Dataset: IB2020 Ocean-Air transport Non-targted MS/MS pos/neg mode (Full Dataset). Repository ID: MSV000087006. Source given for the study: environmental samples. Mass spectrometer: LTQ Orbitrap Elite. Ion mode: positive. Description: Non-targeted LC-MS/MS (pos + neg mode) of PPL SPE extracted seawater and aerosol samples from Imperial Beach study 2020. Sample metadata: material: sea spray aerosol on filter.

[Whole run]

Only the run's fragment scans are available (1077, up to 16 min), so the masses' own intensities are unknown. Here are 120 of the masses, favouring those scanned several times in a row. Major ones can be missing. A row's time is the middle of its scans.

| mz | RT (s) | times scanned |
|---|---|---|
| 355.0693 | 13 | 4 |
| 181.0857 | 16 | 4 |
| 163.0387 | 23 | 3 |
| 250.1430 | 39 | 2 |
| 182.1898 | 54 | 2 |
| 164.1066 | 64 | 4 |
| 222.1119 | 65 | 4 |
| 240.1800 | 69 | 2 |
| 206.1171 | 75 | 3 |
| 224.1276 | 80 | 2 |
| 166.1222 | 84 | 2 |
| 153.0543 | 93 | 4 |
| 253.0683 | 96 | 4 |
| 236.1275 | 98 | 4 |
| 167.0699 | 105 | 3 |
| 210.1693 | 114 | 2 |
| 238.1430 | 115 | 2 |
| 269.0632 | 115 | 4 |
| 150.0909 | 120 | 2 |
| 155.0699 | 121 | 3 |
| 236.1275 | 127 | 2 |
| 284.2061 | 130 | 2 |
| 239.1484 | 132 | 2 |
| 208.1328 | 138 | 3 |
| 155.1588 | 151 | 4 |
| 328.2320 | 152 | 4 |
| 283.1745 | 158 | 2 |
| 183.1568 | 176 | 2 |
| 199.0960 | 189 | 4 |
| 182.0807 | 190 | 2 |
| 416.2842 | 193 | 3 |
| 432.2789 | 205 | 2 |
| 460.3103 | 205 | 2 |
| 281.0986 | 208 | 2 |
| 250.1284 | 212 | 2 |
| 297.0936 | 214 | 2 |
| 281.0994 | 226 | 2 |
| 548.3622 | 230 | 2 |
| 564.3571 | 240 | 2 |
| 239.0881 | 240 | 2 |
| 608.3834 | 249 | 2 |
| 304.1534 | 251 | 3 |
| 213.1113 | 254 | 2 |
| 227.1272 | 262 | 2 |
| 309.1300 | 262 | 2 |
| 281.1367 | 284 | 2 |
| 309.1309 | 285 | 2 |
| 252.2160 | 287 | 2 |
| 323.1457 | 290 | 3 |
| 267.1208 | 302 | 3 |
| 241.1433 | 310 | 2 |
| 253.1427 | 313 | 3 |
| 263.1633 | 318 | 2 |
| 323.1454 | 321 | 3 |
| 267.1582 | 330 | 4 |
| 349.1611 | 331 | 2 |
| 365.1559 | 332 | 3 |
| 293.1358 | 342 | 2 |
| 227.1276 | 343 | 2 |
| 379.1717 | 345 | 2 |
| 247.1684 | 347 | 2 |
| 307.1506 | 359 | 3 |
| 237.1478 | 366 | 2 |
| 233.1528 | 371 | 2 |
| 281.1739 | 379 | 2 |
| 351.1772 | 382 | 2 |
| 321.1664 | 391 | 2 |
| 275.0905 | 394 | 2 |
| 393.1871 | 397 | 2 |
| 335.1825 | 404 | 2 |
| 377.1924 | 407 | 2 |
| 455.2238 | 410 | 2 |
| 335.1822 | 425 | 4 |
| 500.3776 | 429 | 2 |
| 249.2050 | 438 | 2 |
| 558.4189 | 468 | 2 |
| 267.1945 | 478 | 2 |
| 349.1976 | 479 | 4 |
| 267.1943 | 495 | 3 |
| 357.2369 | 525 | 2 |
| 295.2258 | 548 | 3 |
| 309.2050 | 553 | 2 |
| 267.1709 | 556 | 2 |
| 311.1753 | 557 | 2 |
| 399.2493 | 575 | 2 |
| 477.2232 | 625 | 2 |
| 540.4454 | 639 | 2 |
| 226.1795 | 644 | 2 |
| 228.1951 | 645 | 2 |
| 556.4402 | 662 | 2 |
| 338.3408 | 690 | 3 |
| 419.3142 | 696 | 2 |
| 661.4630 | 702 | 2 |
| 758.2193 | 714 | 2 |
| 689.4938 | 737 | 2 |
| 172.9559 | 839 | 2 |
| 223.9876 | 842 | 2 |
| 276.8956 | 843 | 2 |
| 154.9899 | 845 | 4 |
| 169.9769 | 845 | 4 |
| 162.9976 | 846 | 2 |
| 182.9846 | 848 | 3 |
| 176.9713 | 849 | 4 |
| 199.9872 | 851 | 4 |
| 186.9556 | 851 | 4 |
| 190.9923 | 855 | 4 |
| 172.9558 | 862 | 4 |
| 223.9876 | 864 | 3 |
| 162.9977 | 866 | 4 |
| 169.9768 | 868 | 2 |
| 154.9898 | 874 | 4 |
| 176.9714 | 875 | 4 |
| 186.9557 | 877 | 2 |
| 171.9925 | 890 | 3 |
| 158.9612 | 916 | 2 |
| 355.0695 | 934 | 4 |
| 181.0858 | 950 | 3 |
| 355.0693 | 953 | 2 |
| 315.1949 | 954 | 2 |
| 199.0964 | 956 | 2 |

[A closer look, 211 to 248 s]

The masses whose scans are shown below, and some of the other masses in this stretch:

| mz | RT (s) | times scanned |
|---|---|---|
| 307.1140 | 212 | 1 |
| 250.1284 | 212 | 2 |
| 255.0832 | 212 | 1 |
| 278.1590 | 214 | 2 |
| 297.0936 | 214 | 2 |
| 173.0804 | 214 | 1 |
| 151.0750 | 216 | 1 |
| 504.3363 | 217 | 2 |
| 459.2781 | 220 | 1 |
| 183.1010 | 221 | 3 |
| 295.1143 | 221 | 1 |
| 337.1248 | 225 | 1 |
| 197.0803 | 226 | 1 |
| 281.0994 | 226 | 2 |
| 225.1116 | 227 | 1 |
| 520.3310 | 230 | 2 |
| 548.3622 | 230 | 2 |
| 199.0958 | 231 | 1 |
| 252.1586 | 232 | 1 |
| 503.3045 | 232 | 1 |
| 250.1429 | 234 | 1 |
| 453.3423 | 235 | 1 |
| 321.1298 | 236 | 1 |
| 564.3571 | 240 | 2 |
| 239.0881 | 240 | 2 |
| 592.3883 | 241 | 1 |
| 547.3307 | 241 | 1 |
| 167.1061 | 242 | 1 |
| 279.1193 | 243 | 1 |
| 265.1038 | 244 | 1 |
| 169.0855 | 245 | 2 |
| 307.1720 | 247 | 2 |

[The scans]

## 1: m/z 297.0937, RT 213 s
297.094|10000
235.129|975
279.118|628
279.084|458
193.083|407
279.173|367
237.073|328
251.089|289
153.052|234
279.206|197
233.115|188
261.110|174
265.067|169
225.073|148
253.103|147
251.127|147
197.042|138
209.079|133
The ion is C12H18NaO7+. This scan alone may not settle the call.

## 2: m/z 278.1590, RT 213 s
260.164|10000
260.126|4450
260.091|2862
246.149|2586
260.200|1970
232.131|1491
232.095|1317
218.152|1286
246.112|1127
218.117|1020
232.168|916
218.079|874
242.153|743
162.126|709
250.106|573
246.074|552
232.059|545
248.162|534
Ion formula probably C12H24NO6+. Another ion of the same compound would help confirm this.

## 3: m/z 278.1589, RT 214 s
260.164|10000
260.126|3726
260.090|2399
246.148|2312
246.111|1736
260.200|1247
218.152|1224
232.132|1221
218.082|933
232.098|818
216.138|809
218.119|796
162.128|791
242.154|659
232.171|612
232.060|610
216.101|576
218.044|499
Ion formula probably C12H24NO6+. Another ion of the same compound would help confirm this.

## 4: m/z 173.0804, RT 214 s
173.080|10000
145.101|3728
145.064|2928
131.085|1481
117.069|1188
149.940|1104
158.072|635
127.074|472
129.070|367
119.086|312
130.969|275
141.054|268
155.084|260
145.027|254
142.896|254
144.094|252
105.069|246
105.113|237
Ion formula probably C8H13O4+. Another ion of the same compound would help confirm this.

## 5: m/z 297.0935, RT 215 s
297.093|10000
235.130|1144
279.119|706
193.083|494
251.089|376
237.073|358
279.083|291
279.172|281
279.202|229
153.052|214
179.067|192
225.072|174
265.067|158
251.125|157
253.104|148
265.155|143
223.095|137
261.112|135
Ion formula probably C12H18NaO7+. Another ion of the same compound would help confirm this.

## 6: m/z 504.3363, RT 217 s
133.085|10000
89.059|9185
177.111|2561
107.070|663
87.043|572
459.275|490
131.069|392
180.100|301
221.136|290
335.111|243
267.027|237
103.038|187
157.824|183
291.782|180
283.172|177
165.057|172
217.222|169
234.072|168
Tentatively CCOCCOCCOCCOCCOCCOCCOCCOCCOCCOCCO (C22H46O11, [M+NH4]+). (p = 0.64). Class: Organooxygen compounds.
Peaks: 177.111 C8H17O4+; 133.085 C6H13O3+; 107.070 C4H11O3+; 89.059 C4H9O2+; 87.043 C4H7O2+
Possible structures for C22H46O11 [M+NH4]+ (probability): CCOCCOCCOCCOCCOCCOCCOCCOCCOCCOCCO 0.64; OCCOCCOCCOCCOCCCCOCCOCCOCCOCCOCCO 0.03; none of these 0.33

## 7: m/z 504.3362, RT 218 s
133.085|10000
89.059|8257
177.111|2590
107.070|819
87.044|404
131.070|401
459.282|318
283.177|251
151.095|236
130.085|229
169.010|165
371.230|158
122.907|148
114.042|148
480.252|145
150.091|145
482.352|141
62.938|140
Tentatively CCOCCOCCOCCOCCOCCOCCOCCOCCOCCOCCO (C22H46O11, [M+NH4]+). (p = 0.63). Class: Organooxygen compounds.
Peaks: 177.111 C8H17O4+; 133.085 C6H13O3+; 131.070 C6H11O3+; 107.070 C4H11O3+; 89.059 C4H9O2+; 87.044 C4H7O2+
Possible structures for C22H46O11 [M+NH4]+ (probability): CCOCCOCCOCCOCCOCCOCCOCCOCCOCCOCCO 0.63; OCCOCCOCCOCCOCCCCOCCOCCOCCOCCOCCO 0.03; none of these 0.34

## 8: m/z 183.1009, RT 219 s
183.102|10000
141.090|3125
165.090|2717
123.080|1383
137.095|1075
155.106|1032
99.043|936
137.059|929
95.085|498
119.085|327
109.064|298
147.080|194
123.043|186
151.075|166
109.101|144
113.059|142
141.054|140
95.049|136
The ion is C10H15O3+. (p = 1.00).
Peaks: 183.102 C10H15O3+ precursor; 165.090 C10H13O2+ (H2O lost); 155.106 C9H15O2+ (CO lost); 151.075 C9H11O2+ (CH4O lost); 147.080 C10H11O+ (2 H2O lost); 141.090 C8H13O2+ (C2H2O lost); 141.054 C7H9O3+ (C3H6 lost); 137.095 C9H13O+ (CH2O2 lost); 137.059 C8H9O2+ (C2H6O lost); 123.080 C8H11O+ (C2H4O2 lost); 123.043 C7H7O2+ (C3H8O lost); 119.085 C9H11+ (CH2O2 + H2O lost); 113.059 C6H9O2+ (C4H6O lost); 109.101 C8H13+ (C2H2O3 lost); 109.064 C7H9O+ (C3H6O2 lost); 99.043 C5H7O2+ (C5H8O lost); 95.085 C7H11+ (C3H4O3 lost); 95.049 C6H7O+ (C4H8O2 lost)

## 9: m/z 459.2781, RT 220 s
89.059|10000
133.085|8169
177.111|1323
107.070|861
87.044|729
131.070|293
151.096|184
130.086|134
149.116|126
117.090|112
Likely decaethylene glycol, OCCOCCOCCOCCOCCOCCOCCOCCOCCOCCO (C20H42O11, [M+H]+). (p = 0.72). Class: Organooxygen compounds.
Peaks: 177.111 C8H17O4+ (piece *CCOCCOCCOCCO); 133.085 C6H13O3+ (piece *CCOCCOCCO); 107.070 C4H11O3+ (piece *OCCOCCO); 89.059 C4H9O2+ (piece *CCOCCO); 87.044 C4H7O2+
Possible structures for C20H42O11 [M+H]+ (probability): decaethylene glycol, OCCOCCOCCOCCOCCOCCOCCOCCOCCOCCO 0.72; none of these 0.28

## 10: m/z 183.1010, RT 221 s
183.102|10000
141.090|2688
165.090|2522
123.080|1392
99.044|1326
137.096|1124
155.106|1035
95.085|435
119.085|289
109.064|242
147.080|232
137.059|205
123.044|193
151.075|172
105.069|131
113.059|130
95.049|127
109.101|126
The ion is C10H15O3+. (p = 1.00).
Peaks: 183.102 C10H15O3+ precursor; 165.090 C10H13O2+ (H2O lost); 155.106 C9H15O2+ (CO lost); 151.075 C9H11O2+ (CH4O lost); 147.080 C10H11O+ (2 H2O lost); 141.090 C8H13O2+ (C2H2O lost); 137.096 C9H13O+ (CH2O2 lost); 137.059 C8H9O2+ (C2H6O lost); 123.080 C8H11O+ (C2H4O2 lost); 123.044 C7H7O2+ (C3H8O lost); 119.085 C9H11+ (CH2O2 + H2O lost); 113.059 C6H9O2+ (C4H6O lost); 109.101 C8H13+ (C2H2O3 lost); 109.064 C7H9O+ (C3H6O2 lost); 105.069 C8H9+ (C2H6O3 lost); 99.044 C5H7O2+ (C5H8O lost); 95.085 C7H11+ (C3H4O3 lost); 95.049 C6H7O+ (C4H8O2 lost)

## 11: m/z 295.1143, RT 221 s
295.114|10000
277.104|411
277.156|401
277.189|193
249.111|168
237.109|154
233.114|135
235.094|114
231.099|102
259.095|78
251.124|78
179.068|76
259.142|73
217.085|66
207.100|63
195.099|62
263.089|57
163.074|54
C13H20NaO6+; most likely C13H20O6 as [M+Na]+. No structure assigned. (p = 0.75).
Peaks: 295.114 C13H20NaO6+ precursor; 277.104 C13H18NaO5+ (H2O lost); 263.089 C12H16NaO5+ (CH4O lost); 251.124 C12H20NaO4+ (CO2 lost); 237.109 C11H18NaO4+ (C2H2O2 lost); 233.114 C12H18NaO3+ (CH2O3 lost); 231.099 C12H16NaO3+ (CH2O2 + H2O lost); 217.085 C13H13O3+; 207.100 C12H15O3+; 195.099 C9H16NaO3+

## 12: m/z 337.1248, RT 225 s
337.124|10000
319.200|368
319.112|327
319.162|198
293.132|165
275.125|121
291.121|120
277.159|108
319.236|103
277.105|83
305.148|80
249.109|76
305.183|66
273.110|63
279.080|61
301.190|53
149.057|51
The ion is C15H22NaO7+. This scan alone may not settle the call.

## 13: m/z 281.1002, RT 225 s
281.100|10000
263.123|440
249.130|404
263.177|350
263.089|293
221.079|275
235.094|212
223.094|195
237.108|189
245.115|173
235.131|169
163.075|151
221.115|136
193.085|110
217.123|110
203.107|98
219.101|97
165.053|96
Precursor loses H2O to 263.089, CH2O2 to 235.094, C2H4O2 to 221.079.

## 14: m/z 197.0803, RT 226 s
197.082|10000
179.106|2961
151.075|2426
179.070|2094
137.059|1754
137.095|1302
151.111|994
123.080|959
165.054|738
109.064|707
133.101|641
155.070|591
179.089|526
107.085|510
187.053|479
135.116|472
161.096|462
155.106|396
Precursor loses H2O to 179.070, CH2O2 to 151.075, C2H4O2 to 137.059, C2H2O3 to 123.080. By mass alone: 155.070 C8H11O3+, 151.075 C9H11O2+, 137.095 C9H13O+, 123.080 C8H11O+, 109.064 C7H9O+, 107.085 C8H11+.

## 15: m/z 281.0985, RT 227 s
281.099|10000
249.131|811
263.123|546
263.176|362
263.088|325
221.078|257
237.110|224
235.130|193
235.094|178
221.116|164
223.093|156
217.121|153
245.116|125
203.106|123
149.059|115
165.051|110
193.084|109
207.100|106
C12H18NaO6+; most likely C12H18O6 as [M+Na]+. No structure assigned.

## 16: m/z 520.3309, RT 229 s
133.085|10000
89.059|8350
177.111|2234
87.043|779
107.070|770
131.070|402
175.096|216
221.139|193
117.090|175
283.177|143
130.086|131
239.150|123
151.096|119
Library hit: undecaethylene glycol; C22H46O12; [M+NH4]+; C(COCCOCCOCCOCCOCCO)OCCOCCOCCOCCOCCO. (Organic oxygen compounds / Organooxygen compounds).
Peaks: 177.111 C8H17O4+ (piece *CCOCCOCCOCCO); 175.096 C8H15O4+; 133.085 C6H13O3+ (piece *CCOCCOCCO); 131.070 C6H11O3+; 89.059 C4H9O2+ (piece *CCOCCO); 87.043 C4H7O2+

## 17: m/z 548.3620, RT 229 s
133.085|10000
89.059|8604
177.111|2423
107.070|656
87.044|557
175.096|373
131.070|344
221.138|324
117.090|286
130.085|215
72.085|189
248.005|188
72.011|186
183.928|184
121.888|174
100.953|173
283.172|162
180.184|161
C24H54NO12+; most likely C24H50O12 as [M+NH4]+. No structure assigned. (p = 0.95). Class: Organooxygen compounds.
Peaks: 177.111 C8H17O4+; 133.085 C6H13O3+; 107.070 C4H11O3+; 89.059 C4H9O2+; 87.044 C4H7O2+
Possible structures for C24H50O12 [M+NH4]+ (probability): CCOCCOCCOCCOCCOCCOCCOCCOCCOCCOCCOCCO (in silico) 0.13; none of these 0.87

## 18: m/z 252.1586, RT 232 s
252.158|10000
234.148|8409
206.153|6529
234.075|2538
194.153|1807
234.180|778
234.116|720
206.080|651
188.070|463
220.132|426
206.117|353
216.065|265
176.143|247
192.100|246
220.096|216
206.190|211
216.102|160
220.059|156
C14H22NO3+; most likely C14H21NO3 as [M+H]+. No structure assigned. (p = 0.85).
Peaks: 252.158 C14H22NO3+ precursor; 234.148 C14H20NO2+ (H2O lost); 220.132 C13H18NO2+ (CH4O lost); 206.153 C13H20NO+ (CH2O2 lost); 206.117 C12H16NO2+ (C2H6O lost); 194.153 C12H20NO+ (C2H2O2 lost)
Possible structures for C14H21NO3 [M+H]+ (probability): CCCCCCCNc1c(O)cccc1C(=O)O 0.10; none of these 0.90

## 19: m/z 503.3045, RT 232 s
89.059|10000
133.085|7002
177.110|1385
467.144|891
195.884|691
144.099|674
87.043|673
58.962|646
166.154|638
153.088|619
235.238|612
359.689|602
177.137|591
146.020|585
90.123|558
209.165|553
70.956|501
Comes out with scan 16, and together they fit one molecule, C22H46O12, as [M+NH4]+ there and [M+H]+ here. Likely undecaethylene glycol, OCCOCCOCCOCCOCCOCCOCCOCCOCCOCCOCCO (C22H46O12, [M+H]+). This scan alone may not settle the call. (p = 0.78).
Peaks: 133.085 C6H13O3+ (piece *CCOCCOCCO); 89.059 C4H9O2+ (piece *CCOCCO); 87.043 C4H7O2+
Possible structures for C22H46O12 [M+H]+ (probability): undecaethylene glycol, OCCOCCOCCOCCOCCOCCOCCOCCOCCOCCOCCO 0.78; none of these 0.22

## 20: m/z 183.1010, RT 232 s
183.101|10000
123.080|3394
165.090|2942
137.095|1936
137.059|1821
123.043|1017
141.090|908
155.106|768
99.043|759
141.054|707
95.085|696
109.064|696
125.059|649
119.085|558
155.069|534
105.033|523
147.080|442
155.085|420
The ion is C10H15O3+. (p = 1.00).
Peaks: 183.101 C10H15O3+ precursor; 165.090 C10H13O2+ (H2O lost); 155.106 C9H15O2+ (CO lost); 155.069 C8H11O3+ (C2H4 lost); 147.080 C10H11O+ (2 H2O lost); 141.090 C8H13O2+ (C2H2O lost); 141.054 C7H9O3+ (C3H6 lost); 137.095 C9H13O+ (CH2O2 lost); 137.059 C8H9O2+ (C2H6O lost); 125.059 C7H9O2+ (C3H6O lost); 123.080 C8H11O+ (C2H4O2 lost); 123.043 C7H7O2+ (C3H8O lost); 119.085 C9H11+ (CH2O2 + H2O lost); 109.064 C7H9O+ (C3H6O2 lost); 105.033 C7H5O+; 99.043 C5H7O2+ (C5H8O lost); 95.085 C7H11+ (C3H4O3 lost)

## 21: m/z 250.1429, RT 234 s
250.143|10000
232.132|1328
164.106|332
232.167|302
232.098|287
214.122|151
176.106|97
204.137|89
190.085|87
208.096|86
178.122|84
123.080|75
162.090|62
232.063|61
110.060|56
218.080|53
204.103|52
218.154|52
The ion is C14H20NO3+. (p = 0.99).
Peaks: 250.143 C14H20NO3+ precursor; 232.132 C14H18NO2+ (H2O lost); 214.122 C14H16NO+ (2 H2O lost); 208.096 C11H14NO3+ (C3H6 lost); 204.137 C13H18NO+ (CH2O2 lost); 190.085 C11H12NO2+ (C3H8O lost); 178.122 C11H16NO+ (C3H4O2 lost); 176.106 C11H14NO+ (C3H6O2 lost); 164.106 C10H14NO+ (C4H6O2 lost); 162.090 C10H12NO+ (C4H8O2 lost); 123.080 C8H11O+; 110.060 C6H8NO+

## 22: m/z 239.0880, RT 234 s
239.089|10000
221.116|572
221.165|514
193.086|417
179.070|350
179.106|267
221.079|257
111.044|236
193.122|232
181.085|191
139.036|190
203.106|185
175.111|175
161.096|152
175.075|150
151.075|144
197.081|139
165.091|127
Ion formula probably C10H16NaO5+.

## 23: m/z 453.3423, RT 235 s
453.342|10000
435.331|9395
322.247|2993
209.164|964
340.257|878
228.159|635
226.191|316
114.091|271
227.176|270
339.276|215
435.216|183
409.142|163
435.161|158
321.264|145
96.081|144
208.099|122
Tentatively O=C1CCCCCNC(=O)CCCCCNC(=O)CCCCCNC(=O)CCCCCN1 (C24H44N4O4, [M+H]+). (p = 0.64).
Peaks: 453.342 C24H45N4O4+ precursor; 435.331 C24H43N4O3+ (H2O lost); 340.257 C18H34N3O3+; 322.247 C18H32N3O2+; 228.159 C12H22NO3+; 209.164 C12H21N2O+
Possible structures for C24H44N4O4 [M+H]+ (probability): O=C1CCCCCNC(=O)CCCCCNC(=O)CCCCCNC(=O)CCCCCN1 0.64; none of these 0.36

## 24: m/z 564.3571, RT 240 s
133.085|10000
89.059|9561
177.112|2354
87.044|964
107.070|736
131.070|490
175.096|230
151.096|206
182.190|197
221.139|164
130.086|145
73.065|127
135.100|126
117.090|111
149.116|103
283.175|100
Level 3: C24H50O13 | [M+NH4]+ | dodecaethylene glycol or isomer | OCCOCCOCCOCCOCCOCCOCCOCCOCCOCCOCCOCCO. Compound class: Organooxygen compounds.
Peaks: 177.112 C8H17O4+; 175.096 C8H15O4+; 133.085 C6H13O3+; 131.070 C6H11O3+; 117.090 C6H13O2+; 89.059 C4H9O2+; 87.044 C4H7O2+; 73.065 C4H9O+

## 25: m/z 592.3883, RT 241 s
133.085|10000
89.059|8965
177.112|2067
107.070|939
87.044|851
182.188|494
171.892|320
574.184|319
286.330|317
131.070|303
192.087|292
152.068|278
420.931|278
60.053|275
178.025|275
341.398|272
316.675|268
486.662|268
C26H58NO13+; most likely C26H54O13 as [M+NH4]+. No structure assigned. (p = 0.80). Class: Organooxygen compounds.
Peaks: 177.112 C8H17O4+; 133.085 C6H13O3+; 107.070 C4H11O3+; 89.059 C4H9O2+; 87.044 C4H7O2+
Possible structures for C26H54O13 [M+NH4]+ (probability): CCOCCOCCOCCOCCOCCOCCOCCOCCOCCOCCOCCOCCO 0.16; OCCOCCOCCOCCOCCOCCCCOCCOCCOCCOCCOCCOCCO 0.09; none of these 0.75

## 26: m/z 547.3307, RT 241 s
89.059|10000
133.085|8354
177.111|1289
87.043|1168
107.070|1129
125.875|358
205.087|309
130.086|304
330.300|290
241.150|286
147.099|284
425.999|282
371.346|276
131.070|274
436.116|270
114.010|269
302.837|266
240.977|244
Comes out with scan 24, and together they fit one molecule, C24H50O13, as [M+NH4]+ there and [M+H]+ here. Likely dodecaethylene glycol, OCCOCCOCCOCCOCCOCCOCCOCCOCCOCCOCCOCCO (C24H50O13, [M+H]+). (p = 0.83). Class: Organooxygen compounds.
Peaks: 177.111 C8H17O4+ (piece *CCOCCOCCOCCO); 133.085 C6H13O3+ (piece *CCOCCOCCO); 107.070 C4H11O3+ (piece *OCCOCCO); 89.059 C4H9O2+ (piece *CCOCCO); 87.043 C4H7O2+
Possible structures for C24H50O13 [M+H]+ (probability): dodecaethylene glycol, OCCOCCOCCOCCOCCOCCOCCOCCOCCOCCOCCOCCO 0.83; none of these 0.17

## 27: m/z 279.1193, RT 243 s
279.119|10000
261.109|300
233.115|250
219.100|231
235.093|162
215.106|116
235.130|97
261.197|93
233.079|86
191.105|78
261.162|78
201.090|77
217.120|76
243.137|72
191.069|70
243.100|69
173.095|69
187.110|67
The ion is C13H20NaO5+. Another ion of the same compound would help confirm this. (p = 0.98).
Peaks: 279.119 C13H20NaO5+ precursor; 261.109 C13H18NaO4+ (H2O lost); 235.130 C12H20NaO3+ (CO2 lost); 235.093 C11H16NaO4+ (C2H4O lost); 219.100 C13H15O3+; 217.120 C12H18NaO2+ (CH2O3 lost); 201.090 C13H13O2+; 191.105 C12H15O2+; 191.069 C11H11O3+; 187.110 C13H15O+; 173.095 C12H13O+

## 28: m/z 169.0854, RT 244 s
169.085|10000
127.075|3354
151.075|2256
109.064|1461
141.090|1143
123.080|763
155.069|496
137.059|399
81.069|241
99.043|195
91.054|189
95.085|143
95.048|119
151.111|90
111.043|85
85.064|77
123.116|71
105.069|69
C9H13O3+; most likely C9H12O3 as [M+H]+. No structure assigned. (p = 0.92).
Peaks: 169.085 C9H13O3+ precursor; 155.069 C8H11O3+ (CH2 lost); 151.075 C9H11O2+ (H2O lost); 141.090 C8H13O2+ (CO lost); 137.059 C8H9O2+ (CH4O lost); 127.075 C7H11O2+ (C2H2O lost); 123.080 C8H11O+ (CH2O2 lost); 109.064 C7H9O+ (C2H4O2 lost); 99.043 C5H7O2+ (C4H6O lost); 95.085 C7H11+ (C2H2O3 lost); 91.054 C7H7+ (C2H6O3 lost); 81.069 C6H9+ (C3H4O3 lost)
Possible structures for C9H12O3 [M+H]+ (probability): 3-methyl-4,7-dioxooct-2-enal, CC(=O)CCC(=O)C(C)=CC=O 0.06; 3-acetyl-4-methylhex-3-ene-2,5-dione, CC(=O)C(C)=C(C(C)=O)C(C)=O 0.05; 4-acetylhept-3-ene-2,6-dione, CC(=O)C=C(CC(C)=O)C(C)=O 0.04; CC(=O)C1=C(C)OC2OCCC12 0.04; none of these 0.81

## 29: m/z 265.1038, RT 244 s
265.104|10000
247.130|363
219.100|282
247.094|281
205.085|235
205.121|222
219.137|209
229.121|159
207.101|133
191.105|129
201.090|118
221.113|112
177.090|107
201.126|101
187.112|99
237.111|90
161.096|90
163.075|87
The ion is C12H18NaO5+. Another ion of the same compound would help confirm this.

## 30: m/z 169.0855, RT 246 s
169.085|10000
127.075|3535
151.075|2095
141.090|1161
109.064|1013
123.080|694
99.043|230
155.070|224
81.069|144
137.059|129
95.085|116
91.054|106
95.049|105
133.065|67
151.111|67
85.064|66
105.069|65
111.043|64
C9H13O3+; most likely C9H12O3 as [M+H]+. No structure assigned. (p = 0.92).
Peaks: 169.085 C9H13O3+ precursor; 155.070 C8H11O3+ (CH2 lost); 151.075 C9H11O2+ (H2O lost); 141.090 C8H13O2+ (CO lost); 127.075 C7H11O2+ (C2H2O lost); 123.080 C8H11O+ (CH2O2 lost); 109.064 C7H9O+ (C2H4O2 lost); 99.043 C5H7O2+ (C4H6O lost); 81.069 C6H9+ (C3H4O3 lost)
Possible structures for C9H12O3 [M+H]+ (probability): 3-methyl-4,7-dioxooct-2-enal, CC(=O)CCC(=O)C(C)=CC=O 0.06; 3-acetyl-4-methylhex-3-ene-2,5-dione, CC(=O)C(C)=C(C(C)=O)C(C)=O 0.05; 4-acetylhept-3-ene-2,6-dione, CC(=O)C=C(CC(C)=O)C(C)=O 0.04; CC(=O)C1=C(C)OC2OCCC12 0.04; none of these 0.81

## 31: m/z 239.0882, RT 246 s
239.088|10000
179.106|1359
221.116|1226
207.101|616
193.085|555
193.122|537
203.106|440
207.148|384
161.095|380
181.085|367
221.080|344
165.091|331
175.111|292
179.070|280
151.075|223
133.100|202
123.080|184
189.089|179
Ion formula probably C10H16NaO5+.

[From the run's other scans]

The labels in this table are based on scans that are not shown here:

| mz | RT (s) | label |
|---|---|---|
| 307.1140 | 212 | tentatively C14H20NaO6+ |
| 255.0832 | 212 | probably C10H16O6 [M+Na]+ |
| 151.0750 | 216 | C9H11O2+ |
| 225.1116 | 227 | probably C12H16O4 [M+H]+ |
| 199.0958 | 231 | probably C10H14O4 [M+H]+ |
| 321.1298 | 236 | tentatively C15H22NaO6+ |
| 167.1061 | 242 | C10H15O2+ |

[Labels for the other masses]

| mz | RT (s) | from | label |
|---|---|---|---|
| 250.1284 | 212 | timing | probably [M+NH4]+ of the molecule that gives 255.0832 (C10H16O6) |
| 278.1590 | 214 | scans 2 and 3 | tentatively C12H24NO6+ |
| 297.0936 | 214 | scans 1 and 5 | probably C12H18NaO7+ |
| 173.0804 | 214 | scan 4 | tentatively C8H13O4+ |
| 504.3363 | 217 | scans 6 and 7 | tentatively CCOCCOCCOCCOCCOCCOCCOCCOCCOCCOCCO, C22H46O11 [M+NH4]+, usually a lab contaminant |
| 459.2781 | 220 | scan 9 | likely decaethylene glycol, C20H42O11 [M+H]+, usually a lab contaminant |
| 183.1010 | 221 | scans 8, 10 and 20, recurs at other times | C10H15O3+ (perhaps background, or a peak's tail) |
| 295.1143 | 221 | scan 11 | probably C13H20O6 [M+Na]+ |
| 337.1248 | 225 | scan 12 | probably C15H22NaO7+ |
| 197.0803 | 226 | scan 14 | no label |
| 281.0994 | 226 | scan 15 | probably C12H18O6 [M+Na]+ |
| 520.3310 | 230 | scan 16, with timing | probably [M+NH4]+ of the molecule that gives 503.3045 (likely undecaethylene glycol), usually a lab contaminant |
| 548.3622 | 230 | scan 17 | probably C24H50O12 [M+NH4]+, in a PEG-type series, so probably a contaminant |
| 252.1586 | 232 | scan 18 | probably C14H21NO3 [M+H]+ |
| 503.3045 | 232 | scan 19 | likely undecaethylene glycol, C22H46O12 [M+H]+, usually a lab contaminant |
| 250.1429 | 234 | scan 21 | C14H20NO3+ |
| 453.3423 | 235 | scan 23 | tentatively O=C1CCCCCNC(=O)CCCCCNC(=O)CCCCCNC(=O)CCCCCN1, C24H44N4O4 [M+H]+, usually a lab contaminant |
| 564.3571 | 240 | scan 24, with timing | probably [M+NH4]+ of the molecule that gives 547.3307 (likely dodecaethylene glycol), usually a lab contaminant |
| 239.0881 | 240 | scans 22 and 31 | tentatively C10H16NaO5+ |
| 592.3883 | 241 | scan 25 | probably C26H54O13 [M+NH4]+, in a PEG-type series, so probably a contaminant |
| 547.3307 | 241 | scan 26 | likely dodecaethylene glycol, C24H50O13 [M+H]+, usually a lab contaminant |
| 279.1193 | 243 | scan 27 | probably C13H20NaO5+ |
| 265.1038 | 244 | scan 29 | probably C12H18NaO5+ |
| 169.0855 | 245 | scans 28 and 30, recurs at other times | probably C9H12O3 [M+H]+ (perhaps background, or a peak's tail) |
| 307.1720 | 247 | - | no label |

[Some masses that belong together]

- At 212 s, 2 masses probably come from one molecule, C10H16O6: 255.0832 [M+Na]+ and 250.1284 [M+NH4]+.
- At 232 s, 2 masses probably come from one molecule, likely undecaethylene glycol (C22H46O12), usually a lab contaminant: 503.3045 [M+H]+ and 520.3310 [M+NH4]+.
- At 241 s, 2 masses probably come from one molecule, likely dodecaethylene glycol (C24H50O13), usually a lab contaminant: 547.3307 [M+H]+ and 564.3571 [M+NH4]+.